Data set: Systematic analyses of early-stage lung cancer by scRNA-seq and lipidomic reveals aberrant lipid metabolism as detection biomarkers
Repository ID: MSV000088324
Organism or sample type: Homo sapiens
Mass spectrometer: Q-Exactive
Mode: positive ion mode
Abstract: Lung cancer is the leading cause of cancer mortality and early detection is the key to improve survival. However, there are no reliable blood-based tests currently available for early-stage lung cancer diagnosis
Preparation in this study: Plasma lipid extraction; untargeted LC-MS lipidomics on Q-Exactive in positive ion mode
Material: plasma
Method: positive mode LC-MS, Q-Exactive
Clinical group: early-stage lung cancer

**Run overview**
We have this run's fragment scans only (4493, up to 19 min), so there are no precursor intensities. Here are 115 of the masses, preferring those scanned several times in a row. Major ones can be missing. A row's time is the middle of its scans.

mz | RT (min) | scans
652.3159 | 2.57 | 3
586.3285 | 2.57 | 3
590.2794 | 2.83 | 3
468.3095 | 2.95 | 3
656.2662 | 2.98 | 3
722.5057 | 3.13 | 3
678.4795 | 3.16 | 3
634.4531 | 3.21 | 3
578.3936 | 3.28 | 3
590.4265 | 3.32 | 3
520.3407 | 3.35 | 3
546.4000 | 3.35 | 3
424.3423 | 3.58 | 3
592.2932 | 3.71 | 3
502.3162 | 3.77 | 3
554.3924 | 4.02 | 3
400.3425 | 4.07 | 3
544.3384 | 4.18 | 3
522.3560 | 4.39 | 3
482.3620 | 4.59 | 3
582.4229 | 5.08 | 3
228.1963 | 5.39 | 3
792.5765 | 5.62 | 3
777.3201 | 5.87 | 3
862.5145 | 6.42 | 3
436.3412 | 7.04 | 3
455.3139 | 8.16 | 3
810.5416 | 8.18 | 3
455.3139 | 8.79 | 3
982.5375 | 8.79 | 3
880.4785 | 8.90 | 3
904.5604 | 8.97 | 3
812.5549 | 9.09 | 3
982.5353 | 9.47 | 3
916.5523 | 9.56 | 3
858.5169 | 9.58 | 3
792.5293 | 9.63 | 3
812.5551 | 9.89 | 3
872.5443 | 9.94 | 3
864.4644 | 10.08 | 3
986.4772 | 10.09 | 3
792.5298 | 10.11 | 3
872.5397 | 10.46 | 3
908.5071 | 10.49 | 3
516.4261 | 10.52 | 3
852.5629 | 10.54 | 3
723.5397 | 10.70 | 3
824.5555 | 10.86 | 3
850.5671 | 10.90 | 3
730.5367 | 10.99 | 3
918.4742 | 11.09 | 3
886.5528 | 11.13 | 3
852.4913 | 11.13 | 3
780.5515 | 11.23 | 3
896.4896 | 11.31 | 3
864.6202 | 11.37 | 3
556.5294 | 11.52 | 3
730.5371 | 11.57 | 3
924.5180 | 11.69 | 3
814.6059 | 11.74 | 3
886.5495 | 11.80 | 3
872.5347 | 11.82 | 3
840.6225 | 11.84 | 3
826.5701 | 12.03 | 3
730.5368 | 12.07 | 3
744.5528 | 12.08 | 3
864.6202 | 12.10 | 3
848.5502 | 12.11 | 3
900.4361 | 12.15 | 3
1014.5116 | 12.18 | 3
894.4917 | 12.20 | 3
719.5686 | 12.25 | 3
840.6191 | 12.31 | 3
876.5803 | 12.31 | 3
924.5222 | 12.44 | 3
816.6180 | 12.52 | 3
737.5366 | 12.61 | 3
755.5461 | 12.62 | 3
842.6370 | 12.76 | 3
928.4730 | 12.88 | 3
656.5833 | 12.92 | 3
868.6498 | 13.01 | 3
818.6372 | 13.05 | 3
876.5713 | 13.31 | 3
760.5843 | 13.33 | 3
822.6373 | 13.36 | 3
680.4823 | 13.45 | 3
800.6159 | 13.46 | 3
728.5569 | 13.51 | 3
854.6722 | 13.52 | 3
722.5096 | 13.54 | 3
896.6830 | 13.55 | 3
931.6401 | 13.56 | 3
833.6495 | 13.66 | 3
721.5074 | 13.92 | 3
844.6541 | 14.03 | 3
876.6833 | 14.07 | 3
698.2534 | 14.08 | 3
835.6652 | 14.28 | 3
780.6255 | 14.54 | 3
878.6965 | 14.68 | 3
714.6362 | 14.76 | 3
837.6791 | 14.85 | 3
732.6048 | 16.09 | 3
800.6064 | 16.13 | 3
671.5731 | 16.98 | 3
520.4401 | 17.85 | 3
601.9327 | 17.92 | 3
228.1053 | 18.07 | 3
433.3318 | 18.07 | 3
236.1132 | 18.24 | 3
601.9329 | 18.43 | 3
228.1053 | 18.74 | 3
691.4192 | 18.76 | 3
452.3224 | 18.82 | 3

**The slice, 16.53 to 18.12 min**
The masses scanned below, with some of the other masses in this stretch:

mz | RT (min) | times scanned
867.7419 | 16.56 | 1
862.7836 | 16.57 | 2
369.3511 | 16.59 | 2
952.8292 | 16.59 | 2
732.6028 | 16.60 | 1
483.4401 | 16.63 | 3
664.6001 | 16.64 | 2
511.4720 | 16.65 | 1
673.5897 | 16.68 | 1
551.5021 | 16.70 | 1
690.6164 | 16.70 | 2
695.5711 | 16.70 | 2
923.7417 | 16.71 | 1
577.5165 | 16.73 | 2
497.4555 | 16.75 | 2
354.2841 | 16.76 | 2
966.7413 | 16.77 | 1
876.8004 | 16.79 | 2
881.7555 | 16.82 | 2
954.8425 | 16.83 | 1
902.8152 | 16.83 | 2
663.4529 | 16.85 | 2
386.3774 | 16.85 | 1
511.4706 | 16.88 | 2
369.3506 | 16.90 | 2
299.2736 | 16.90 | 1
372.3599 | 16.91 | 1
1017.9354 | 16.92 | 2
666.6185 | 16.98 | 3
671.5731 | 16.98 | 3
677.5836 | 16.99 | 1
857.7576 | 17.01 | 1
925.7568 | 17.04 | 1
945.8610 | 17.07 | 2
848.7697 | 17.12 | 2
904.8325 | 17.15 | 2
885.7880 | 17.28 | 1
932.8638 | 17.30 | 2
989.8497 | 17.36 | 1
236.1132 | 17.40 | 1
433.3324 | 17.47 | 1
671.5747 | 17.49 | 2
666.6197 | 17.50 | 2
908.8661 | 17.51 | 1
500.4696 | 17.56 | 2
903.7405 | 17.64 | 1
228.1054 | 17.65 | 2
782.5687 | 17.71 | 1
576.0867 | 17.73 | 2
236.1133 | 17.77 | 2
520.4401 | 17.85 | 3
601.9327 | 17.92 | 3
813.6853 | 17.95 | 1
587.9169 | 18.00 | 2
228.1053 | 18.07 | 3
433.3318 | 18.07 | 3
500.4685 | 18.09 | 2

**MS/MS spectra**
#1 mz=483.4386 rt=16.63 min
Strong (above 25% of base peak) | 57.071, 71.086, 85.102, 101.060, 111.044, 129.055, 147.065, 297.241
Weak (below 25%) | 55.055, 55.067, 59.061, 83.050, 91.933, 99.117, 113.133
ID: C30H59O4+; most likely C30H58O4 as [M+H]+. No structure assigned. Likely class: Fatty Acyls.
Assigned peaks:
  m/z 297.241 C18H33O3+
  m/z 147.065 C6H11O4+
  m/z 129.055 C6H9O3+
  m/z 113.133 C8H17+
  m/z 111.044 C6H7O2+
  m/z 101.060 C5H9O2+
  m/z 99.117 C7H15+
  m/z 85.102 C6H13+
  m/z 83.050 C5H7O+
  m/z 71.086 C5H11+
  m/z 57.071 C4H9+
  m/z 55.055 C4H7+
Structure candidates for C30H58O4 [M+H]+, most likely first:
  bis(10-methylundecyl) hexanedioate, CC(C)CCCCCCCCCOC(=O)CCCCC(=O)OCCCCCCCCCC(C)C 0.24
  didodecyl hexanedioate, CCCCCCCCCCCCOC(=O)CCCCC(=O)OCCCCCCCCCCCC 0.09
  bis(2-ethyldecyl) hexanedioate, CCCCCCCCC(CC)COC(=O)CCCCC(=O)OCC(CC)CCCCCCCC 0.05
  bis(2-butyloctyl) hexanedioate, CCCCCCC(CCCC)COC(=O)CCCCC(=O)OCC(CCCC)CCCCCC 0.04
  none of these 0.58

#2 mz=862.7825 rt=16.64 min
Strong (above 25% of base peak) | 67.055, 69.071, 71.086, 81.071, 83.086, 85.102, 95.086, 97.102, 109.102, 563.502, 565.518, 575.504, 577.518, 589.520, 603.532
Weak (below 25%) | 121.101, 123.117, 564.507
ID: Composition C54H104NO6+; not identified further. Likely class: Glycerolipids.
Assigned peaks:
  m/z 603.532 C39H71O4+
  m/z 589.520 C38H69O4+
  m/z 577.518 C37H69O4+
  m/z 575.504 C37H67O4+
  m/z 565.518 C36H69O4+
  m/z 563.502 C36H67O4+
  m/z 123.117 C9H15+
  m/z 121.101 C9H13+
  m/z 109.102 C8H13+
  m/z 97.102 C7H13+
  m/z 95.086 C7H11+
  m/z 85.102 C6H13+
  m/z 83.086 C6H11+
  m/z 81.071 C6H9+
  m/z 71.086 C5H11+
  m/z 69.071 C5H9+
  m/z 67.055 C5H7+

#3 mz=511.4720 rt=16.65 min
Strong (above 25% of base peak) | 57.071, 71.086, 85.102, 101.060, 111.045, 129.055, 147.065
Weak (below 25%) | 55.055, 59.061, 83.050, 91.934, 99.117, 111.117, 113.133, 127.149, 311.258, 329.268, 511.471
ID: Composition C32H63O4+; not identified further. Likely class: Fatty Acyls.
Assigned peaks:
  m/z 511.471 C32H63O4+ (precursor)
  m/z 329.268 C19H37O4+
  m/z 311.258 C19H35O3+
  m/z 147.065 C6H11O4+
  m/z 129.055 C6H9O3+
  m/z 127.149 C9H19+
  m/z 113.133 C8H17+
  m/z 111.045 C6H7O2+
  m/z 101.060 C5H9O2+
  m/z 99.117 C7H15+
  m/z 85.102 C6H13+
  m/z 83.050 C5H7O+
  m/z 71.086 C5H11+
  m/z 57.071 C4H9+
  m/z 55.055 C4H7+

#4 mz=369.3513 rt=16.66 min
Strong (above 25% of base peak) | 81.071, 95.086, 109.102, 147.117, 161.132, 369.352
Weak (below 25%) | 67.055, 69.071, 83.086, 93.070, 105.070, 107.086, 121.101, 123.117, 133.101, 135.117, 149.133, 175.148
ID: Composition C27H45+; not identified further. Likely class: Steroids and steroid derivatives. Possibly formed in the source.
Assigned peaks:
  m/z 369.352 C27H45+ (precursor)
  m/z 175.148 C13H19+
  m/z 161.132 C12H17+
  m/z 149.133 C11H17+
  m/z 147.117 C11H15+
  m/z 135.117 C10H15+
  m/z 133.101 C10H13+
  m/z 123.117 C9H15+
  m/z 121.101 C9H13+
  m/z 109.102 C8H13+
  m/z 107.086 C8H11+
  m/z 105.070 C8H9+
  m/z 95.086 C7H11+
  m/z 93.070 C7H9+
  m/z 83.086 C6H11+
  m/z 81.071 C6H9+
  m/z 69.071 C5H9+
  m/z 67.055 C5H7+

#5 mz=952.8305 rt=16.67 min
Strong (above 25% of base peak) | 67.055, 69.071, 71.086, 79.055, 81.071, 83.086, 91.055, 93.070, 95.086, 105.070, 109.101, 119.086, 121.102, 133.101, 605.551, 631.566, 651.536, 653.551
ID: Lipid: TG 58:6 (C61H106O6, [M+NH4]+).
Assigned peaks:
  m/z 653.551 C43H73O4+
  m/z 651.536 C43H71O4+
  m/z 631.566 C41H75O4+
  m/z 605.551 C39H73O4+
  m/z 133.101 C10H13+
  m/z 121.102 C9H13+
  m/z 119.086 C9H11+
  m/z 109.101 C8H13+
  m/z 105.070 C8H9+
  m/z 95.086 C7H11+
  m/z 93.070 C7H9+
  m/z 91.055 C7H7+
  m/z 83.086 C6H11+
  m/z 81.071 C6H9+
  m/z 79.055 C6H7+
  m/z 71.086 C5H11+
  m/z 69.071 C5H9+
  m/z 67.055 C5H7+

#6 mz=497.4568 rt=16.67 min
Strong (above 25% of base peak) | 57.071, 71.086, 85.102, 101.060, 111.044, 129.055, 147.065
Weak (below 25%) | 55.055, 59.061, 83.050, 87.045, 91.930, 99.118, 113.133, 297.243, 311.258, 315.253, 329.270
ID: Composition C31H61O4+; not identified further. Likely class: Fatty Acyls.
Assigned peaks:
  m/z 311.258 C19H35O3+
  m/z 297.243 C18H33O3+
  m/z 147.065 C6H11O4+
  m/z 129.055 C6H9O3+
  m/z 113.133 C8H17+
  m/z 111.044 C6H7O2+
  m/z 101.060 C5H9O2+
  m/z 99.118 C7H15+
  m/z 85.102 C6H13+
  m/z 83.050 C5H7O+
  m/z 71.086 C5H11+
  m/z 57.071 C4H9+
  m/z 55.055 C4H7+

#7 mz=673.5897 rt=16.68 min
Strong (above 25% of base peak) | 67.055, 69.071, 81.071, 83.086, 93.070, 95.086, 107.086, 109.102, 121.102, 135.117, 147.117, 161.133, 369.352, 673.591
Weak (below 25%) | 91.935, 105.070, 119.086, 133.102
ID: Probably CE 20:4, C47H76O2, as [M+H]+.
Assigned peaks:
  m/z 673.591 C47H77O2+ (precursor)
  m/z 369.352 C27H45+
  m/z 161.133 C12H17+
  m/z 147.117 C11H15+
  m/z 135.117 C10H15+
  m/z 133.102 C10H13+
  m/z 121.102 C9H13+
  m/z 119.086 C9H11+
  m/z 109.102 C8H13+
  m/z 107.086 C8H11+
  m/z 105.070 C8H9+
  m/z 95.086 C7H11+
  m/z 93.070 C7H9+
  m/z 83.086 C6H11+
  m/z 81.071 C6H9+
  m/z 69.071 C5H9+
  m/z 67.055 C5H7+

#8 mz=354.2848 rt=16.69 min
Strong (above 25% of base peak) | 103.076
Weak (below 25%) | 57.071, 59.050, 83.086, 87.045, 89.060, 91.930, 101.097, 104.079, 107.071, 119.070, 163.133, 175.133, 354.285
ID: C17H40NO6+; most likely C17H36O6 as [M+NH4]+. No structure assigned. Likely class: Organooxygen compounds.
Assigned peaks:
  m/z 354.285 C17H40NO6+ (precursor)
  m/z 175.133 C9H19O3+
  m/z 103.076 C5H11O2+
  m/z 87.045 C4H7O2+
  m/z 59.050 C3H7O+
Structure candidates for C17H36O6 [M+NH4]+, most likely first:
  CCCCOCCOCCOCOCCOCCOCCCC 0.42
  none of these 0.58

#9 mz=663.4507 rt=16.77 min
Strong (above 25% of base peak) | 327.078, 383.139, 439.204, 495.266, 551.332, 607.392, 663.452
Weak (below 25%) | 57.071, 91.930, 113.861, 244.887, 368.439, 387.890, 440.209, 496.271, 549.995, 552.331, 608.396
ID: Tentative: Tris(2,4-di-tert-butylphenyl)phosphate (C42H63O4P, [M+H]+), CC(C)(C)c1cc(C(C)(C)C)ccc1OP(=O)(Oc1ccc(C(C)(C)C)cc1C(C)(C)C)Oc1ccc(C(C)(C)C)cc1C(C)(C)C, or a close isomer. Belongs to Organic acids and derivatives / Organic phosphoric acids and derivatives.
Assigned peaks:
  m/z 663.452 C42H64O4P+ (precursor)
  m/z 607.392 C38H56O4P+
  m/z 551.332 C34H48O4P+
  m/z 495.266 C30H40O4P+
  m/z 439.204 C26H32O4P+
  m/z 383.139 C22H24O4P+
  m/z 327.078 C18H16O4P+

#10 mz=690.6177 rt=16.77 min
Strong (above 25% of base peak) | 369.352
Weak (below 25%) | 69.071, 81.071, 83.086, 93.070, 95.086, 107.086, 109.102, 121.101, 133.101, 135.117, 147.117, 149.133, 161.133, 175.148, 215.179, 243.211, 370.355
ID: Elutes with scan 7, and the two masses fit one molecule, C47H76O2, as [M+H]+ there and [M+NH4]+ here. [M+NH4]+ of CE 20:4, C47H76O2 (rule-based lipid annotation).
Assigned peaks:
  m/z 369.352 C27H45+
  m/z 243.211 C18H27+
  m/z 215.179 C16H23+
  m/z 175.148 C13H19+
  m/z 161.133 C12H17+
  m/z 149.133 C11H17+
  m/z 147.117 C11H15+
  m/z 135.117 C10H15+
  m/z 133.101 C10H13+
  m/z 121.101 C9H13+
  m/z 109.102 C8H13+
  m/z 107.086 C8H11+
  m/z 95.086 C7H11+
  m/z 93.070 C7H9+
  m/z 83.086 C6H11+
  m/z 81.071 C6H9+
  m/z 69.071 C5H9+

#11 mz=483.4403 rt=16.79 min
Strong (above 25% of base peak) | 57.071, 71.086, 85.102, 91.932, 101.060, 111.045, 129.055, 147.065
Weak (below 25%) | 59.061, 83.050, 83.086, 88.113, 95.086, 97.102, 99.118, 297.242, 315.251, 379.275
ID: C30H59O4+; most likely C30H58O4 as [M+H]+. No structure assigned. Likely class: Fatty Acyls.
Assigned peaks:
  m/z 297.242 C18H33O3+
  m/z 147.065 C6H11O4+
  m/z 129.055 C6H9O3+
  m/z 111.045 C6H7O2+
  m/z 101.060 C5H9O2+
  m/z 99.118 C7H15+
  m/z 97.102 C7H13+
  m/z 95.086 C7H11+
  m/z 85.102 C6H13+
  m/z 83.086 C6H11+
  m/z 83.050 C5H7O+
  m/z 71.086 C5H11+
  m/z 57.071 C4H9+
Structure candidates for C30H58O4 [M+H]+, most likely first:
  bis(10-methylundecyl) hexanedioate, CC(C)CCCCCCCCCOC(=O)CCCCC(=O)OCCCCCCCCCC(C)C 0.24
  didodecyl hexanedioate, CCCCCCCCCCCCOC(=O)CCCCC(=O)OCCCCCCCCCCCC 0.09
  bis(2-ethyldecyl) hexanedioate, CCCCCCCCC(CC)COC(=O)CCCCC(=O)OCC(CC)CCCCCCCC 0.05
  bis(2-butyloctyl) hexanedioate, CCCCCCC(CCCC)COC(=O)CCCCC(=O)OCC(CCCC)CCCCCC 0.04
  none of these 0.58

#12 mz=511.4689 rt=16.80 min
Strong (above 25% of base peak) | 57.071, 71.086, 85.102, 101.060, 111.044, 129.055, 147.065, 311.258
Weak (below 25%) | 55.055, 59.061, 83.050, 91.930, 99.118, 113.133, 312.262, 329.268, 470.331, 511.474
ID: Composition C32H63O4+; not identified further. Likely class: Fatty Acyls.
Assigned peaks:
  m/z 511.474 C32H63O4+ (precursor)
  m/z 329.268 C19H37O4+
  m/z 311.258 C19H35O3+
  m/z 147.065 C6H11O4+
  m/z 129.055 C6H9O3+
  m/z 113.133 C8H17+
  m/z 111.044 C6H7O2+
  m/z 101.060 C5H9O2+
  m/z 99.118 C7H15+
  m/z 85.102 C6H13+
  m/z 83.050 C5H7O+
  m/z 71.086 C5H11+
  m/z 57.071 C4H9+
  m/z 55.055 C4H7+

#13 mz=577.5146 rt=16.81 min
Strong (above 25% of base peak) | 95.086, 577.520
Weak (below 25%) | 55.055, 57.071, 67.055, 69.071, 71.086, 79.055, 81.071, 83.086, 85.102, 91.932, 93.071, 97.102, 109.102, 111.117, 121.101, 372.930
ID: The ion is best explained as C37H69O4+.
Assigned peaks:
  m/z 577.520 C37H69O4+ (precursor)
  m/z 121.101 C9H13+
  m/z 111.117 C8H15+
  m/z 109.102 C8H13+
  m/z 97.102 C7H13+
  m/z 95.086 C7H11+
  m/z 93.071 C7H9+
  m/z 85.102 C6H13+
  m/z 83.086 C6H11+
  m/z 81.071 C6H9+
  m/z 79.055 C6H7+
  m/z 71.086 C5H11+
  m/z 69.071 C5H9+
  m/z 67.055 C5H7+
  m/z 57.071 C4H9+
  m/z 55.055 C4H7+

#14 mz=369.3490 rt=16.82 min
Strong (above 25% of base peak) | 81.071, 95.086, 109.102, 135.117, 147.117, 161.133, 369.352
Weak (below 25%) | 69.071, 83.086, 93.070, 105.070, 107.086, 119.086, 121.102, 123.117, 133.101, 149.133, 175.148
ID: Composition C27H45+; not identified further. Likely class: Steroids and steroid derivatives. Possibly formed in the source.
Assigned peaks:
  m/z 369.352 C27H45+ (precursor)
  m/z 175.148 C13H19+
  m/z 161.133 C12H17+
  m/z 149.133 C11H17+
  m/z 147.117 C11H15+
  m/z 135.117 C10H15+
  m/z 133.101 C10H13+
  m/z 123.117 C9H15+
  m/z 121.102 C9H13+
  m/z 119.086 C9H11+
  m/z 109.102 C8H13+
  m/z 107.086 C8H11+
  m/z 105.070 C8H9+
  m/z 95.086 C7H11+
  m/z 93.070 C7H9+
  m/z 83.086 C6H11+
  m/z 81.071 C6H9+
  m/z 69.071 C5H9+

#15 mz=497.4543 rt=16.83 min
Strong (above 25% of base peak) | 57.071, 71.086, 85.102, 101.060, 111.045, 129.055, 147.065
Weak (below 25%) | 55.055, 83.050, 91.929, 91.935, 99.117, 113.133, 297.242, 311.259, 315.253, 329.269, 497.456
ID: Composition C31H61O4+; not identified further. Likely class: Fatty Acyls.
Assigned peaks:
  m/z 497.456 C31H61O4+ (precursor)
  m/z 329.269 C19H37O4+
  m/z 315.253 C18H35O4+
  m/z 311.259 C19H35O3+
  m/z 297.242 C18H33O3+
  m/z 147.065 C6H11O4+
  m/z 129.055 C6H9O3+
  m/z 113.133 C8H17+
  m/z 111.045 C6H7O2+
  m/z 101.060 C5H9O2+
  m/z 99.117 C7H15+
  m/z 85.102 C6H13+
  m/z 83.050 C5H7O+
  m/z 71.086 C5H11+
  m/z 57.071 C4H9+
  m/z 55.055 C4H7+

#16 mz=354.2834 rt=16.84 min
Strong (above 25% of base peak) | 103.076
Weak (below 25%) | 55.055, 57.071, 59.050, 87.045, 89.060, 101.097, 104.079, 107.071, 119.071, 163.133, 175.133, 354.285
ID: C17H40NO6+; most likely C17H36O6 as [M+NH4]+. No structure assigned. Likely class: Organooxygen compounds.
Assigned peaks:
  m/z 354.285 C17H40NO6+ (precursor)
  m/z 175.133 C9H19O3+
  m/z 103.076 C5H11O2+
  m/z 87.045 C4H7O2+
  m/z 59.050 C3H7O+
Structure candidates for C17H36O6 [M+NH4]+, most likely first:
  CCCCOCCOCCOCOCCOCCOCCCC 0.42
  none of these 0.58

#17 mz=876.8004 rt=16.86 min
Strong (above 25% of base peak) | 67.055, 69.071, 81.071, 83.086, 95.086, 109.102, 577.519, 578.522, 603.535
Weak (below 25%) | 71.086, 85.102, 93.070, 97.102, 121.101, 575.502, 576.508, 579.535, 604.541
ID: Composition C55H106NO6+; not identified further. Likely class: Glycerolipids.
Assigned peaks:
  m/z 603.535 C39H71O4+
  m/z 579.535 C37H71O4+
  m/z 577.519 C37H69O4+
  m/z 576.508 C36H66NO4+
  m/z 575.502 C37H67O4+
  m/z 121.101 C9H13+
  m/z 109.102 C8H13+
  m/z 97.102 C7H13+
  m/z 95.086 C7H11+
  m/z 93.070 C7H9+
  m/z 85.102 C6H13+
  m/z 83.086 C6H11+
  m/z 81.071 C6H9+
  m/z 71.086 C5H11+
  m/z 69.071 C5H9+
  m/z 67.055 C5H7+

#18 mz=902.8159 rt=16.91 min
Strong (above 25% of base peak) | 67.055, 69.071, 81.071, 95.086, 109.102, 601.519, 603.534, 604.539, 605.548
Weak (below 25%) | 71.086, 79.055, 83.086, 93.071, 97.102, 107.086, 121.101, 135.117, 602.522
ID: Composition C57H108NO6+; not identified further. Likely class: Glycerolipids.
Assigned peaks:
  m/z 605.548 C39H73O4+
  m/z 603.534 C39H71O4+
  m/z 601.519 C39H69O4+
  m/z 135.117 C10H15+
  m/z 121.101 C9H13+
  m/z 109.102 C8H13+
  m/z 107.086 C8H11+
  m/z 97.102 C7H13+
  m/z 95.086 C7H11+
  m/z 93.071 C7H9+
  m/z 83.086 C6H11+
  m/z 81.071 C6H9+
  m/z 79.055 C6H7+
  m/z 71.086 C5H11+
  m/z 69.071 C5H9+
  m/z 67.055 C5H7+

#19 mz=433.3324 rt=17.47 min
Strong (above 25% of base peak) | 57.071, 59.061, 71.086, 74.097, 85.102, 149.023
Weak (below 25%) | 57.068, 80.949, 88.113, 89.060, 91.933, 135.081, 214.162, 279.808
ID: C27H45O4+; most likely C27H44O4 as [M+H]+. No structure assigned.
Assigned peaks:
  m/z 149.023 C8H5O3+
  m/z 135.081 C9H11O+
  m/z 85.102 C6H13+
  m/z 71.086 C5H11+
  m/z 57.071 C4H9+

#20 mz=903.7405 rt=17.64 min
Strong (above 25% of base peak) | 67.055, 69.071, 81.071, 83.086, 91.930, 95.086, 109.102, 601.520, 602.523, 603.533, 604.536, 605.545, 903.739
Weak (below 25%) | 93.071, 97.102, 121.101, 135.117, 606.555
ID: C57H100NaO6+; most likely C57H100O6 as [M+Na]+. No structure assigned. Likely class: Glycerolipids.
Assigned peaks:
  m/z 903.739 C57H100NaO6+ (precursor)
  m/z 605.545 C37H74NaO4+
  m/z 121.101 C9H13+
  m/z 109.102 C8H13+
  m/z 97.102 C7H13+
  m/z 95.086 C7H11+
  m/z 93.071 C7H9+
  m/z 83.086 C6H11+
  m/z 81.071 C6H9+
  m/z 69.071 C5H9+
  m/z 67.055 C5H7+

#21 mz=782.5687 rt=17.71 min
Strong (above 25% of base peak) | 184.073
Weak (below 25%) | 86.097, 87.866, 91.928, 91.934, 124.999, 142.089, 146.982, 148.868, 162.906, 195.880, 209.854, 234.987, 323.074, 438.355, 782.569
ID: Composition C42H82NNaO8P+; not identified further. Likely class: Glycerophospholipids. A better scan would help confirm this.
Assigned peaks:
  m/z 782.569 C42H82NNaO8P+ (precursor)
  m/z 146.982 C2H5NaO4P+
  m/z 86.097 C5H12N+

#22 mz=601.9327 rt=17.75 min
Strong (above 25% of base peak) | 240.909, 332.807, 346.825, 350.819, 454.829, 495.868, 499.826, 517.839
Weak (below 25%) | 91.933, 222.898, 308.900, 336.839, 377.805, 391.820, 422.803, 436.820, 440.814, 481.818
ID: Reads as inorganic or metal-containing ion.

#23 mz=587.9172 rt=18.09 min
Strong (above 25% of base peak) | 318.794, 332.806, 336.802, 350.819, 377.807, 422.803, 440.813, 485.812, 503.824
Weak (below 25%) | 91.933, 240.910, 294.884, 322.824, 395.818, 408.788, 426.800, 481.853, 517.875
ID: Reads as inorganic or metal-containing ion.

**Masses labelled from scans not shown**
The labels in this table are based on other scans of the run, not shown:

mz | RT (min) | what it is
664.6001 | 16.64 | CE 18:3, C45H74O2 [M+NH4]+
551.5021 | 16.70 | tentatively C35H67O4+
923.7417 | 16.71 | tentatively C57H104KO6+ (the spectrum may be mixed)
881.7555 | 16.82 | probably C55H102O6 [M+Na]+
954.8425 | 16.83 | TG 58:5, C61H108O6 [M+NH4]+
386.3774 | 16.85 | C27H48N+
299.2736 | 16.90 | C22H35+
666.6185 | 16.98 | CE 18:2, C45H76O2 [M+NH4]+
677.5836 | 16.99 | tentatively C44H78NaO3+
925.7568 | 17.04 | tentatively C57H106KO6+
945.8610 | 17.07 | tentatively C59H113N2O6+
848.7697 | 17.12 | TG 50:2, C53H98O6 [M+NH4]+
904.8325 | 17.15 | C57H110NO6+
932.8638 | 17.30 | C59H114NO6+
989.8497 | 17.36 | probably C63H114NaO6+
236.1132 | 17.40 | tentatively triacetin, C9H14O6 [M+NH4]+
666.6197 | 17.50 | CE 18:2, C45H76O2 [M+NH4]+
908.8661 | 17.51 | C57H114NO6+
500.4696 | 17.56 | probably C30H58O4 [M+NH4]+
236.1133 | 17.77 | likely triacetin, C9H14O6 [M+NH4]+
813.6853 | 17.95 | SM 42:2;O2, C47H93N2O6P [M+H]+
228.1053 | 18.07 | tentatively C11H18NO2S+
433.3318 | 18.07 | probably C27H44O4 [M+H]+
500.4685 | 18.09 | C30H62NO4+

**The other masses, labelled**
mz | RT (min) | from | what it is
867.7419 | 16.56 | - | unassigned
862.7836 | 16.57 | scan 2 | C54H104NO6+
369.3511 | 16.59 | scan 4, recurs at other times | C27H45+ (perhaps background, or a peak's tail)
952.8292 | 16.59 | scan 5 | TG 58:6, C61H106O6 [M+NH4]+
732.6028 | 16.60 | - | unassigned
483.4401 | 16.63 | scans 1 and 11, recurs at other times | probably C30H58O4 [M+H]+ (perhaps background, or a peak's tail)
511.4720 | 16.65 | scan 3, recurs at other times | C32H63O4+ (perhaps background, or a peak's tail)
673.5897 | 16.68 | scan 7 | likely CE 20:4, C47H76O2 [M+H]+
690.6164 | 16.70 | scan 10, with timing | probably [M+NH4]+ of the molecule that gives 673.5897 (likely CE 20:4)
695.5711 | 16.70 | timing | probably [M+Na]+ of the molecule that gives 673.5897 (likely CE 20:4)
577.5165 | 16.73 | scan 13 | C37H69O4+
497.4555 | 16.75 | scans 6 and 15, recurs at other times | C31H61O4+ (perhaps background, or a peak's tail)
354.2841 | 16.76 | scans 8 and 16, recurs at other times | probably C17H36O6 [M+NH4]+ (perhaps background, or a peak's tail)
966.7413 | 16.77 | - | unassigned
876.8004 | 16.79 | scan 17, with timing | probably [M+NH4]+ of the molecule that gives 881.7555 (C55H102O6)
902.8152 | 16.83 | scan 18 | C57H108NO6+
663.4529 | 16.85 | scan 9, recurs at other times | tentatively Tris(2,4-di-tert-butylphenyl)phosphate or an isomer, C42H63O4P [M+H]+, usually a lab contaminant (perhaps background, or a peak's tail)
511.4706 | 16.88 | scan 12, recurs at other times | C32H63O4+ (perhaps background, or a peak's tail)
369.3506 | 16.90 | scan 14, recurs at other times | C27H45+ (perhaps background, or a peak's tail)
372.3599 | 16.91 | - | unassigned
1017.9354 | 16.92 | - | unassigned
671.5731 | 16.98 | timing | probably [M+Na]+ of the molecule that gives 666.6185 (CE 18:2)
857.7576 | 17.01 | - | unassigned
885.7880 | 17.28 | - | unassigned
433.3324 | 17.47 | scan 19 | probably C27H44O4 [M+H]+
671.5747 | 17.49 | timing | probably [M+Na]+ of the molecule that gives 666.6197 (CE 18:2)
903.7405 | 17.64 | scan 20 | probably C57H100O6 [M+Na]+
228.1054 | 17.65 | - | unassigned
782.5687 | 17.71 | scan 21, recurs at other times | probably C42H82NNaO8P+ (perhaps background, or a peak's tail)
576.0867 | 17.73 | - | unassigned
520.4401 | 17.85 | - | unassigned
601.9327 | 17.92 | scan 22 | probably an inorganic or metal-containing ion
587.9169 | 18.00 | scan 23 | probably an inorganic or metal-containing ion

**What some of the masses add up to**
- At 16.68 min, 3 masses probably come from one molecule, likely CE 20:4 (C47H76O2): 673.5897 [M+H]+, 695.5711 [M+Na]+ and 690.6164 [M+NH4]+.
- At 16.82 min, 2 masses probably come from one molecule, C55H102O6: 881.7555 [M+Na]+ and 876.8004 [M+NH4]+.
- At 16.98 min, 2 masses probably come from one molecule, CE 18:2 (C45H76O2): 666.6185 [M+NH4]+ and 671.5731 [M+Na]+.
- At 17.50 min, 2 masses probably come from one molecule, CE 18:2 (C45H76O2): 666.6197 [M+NH4]+ and 671.5747 [M+Na]+.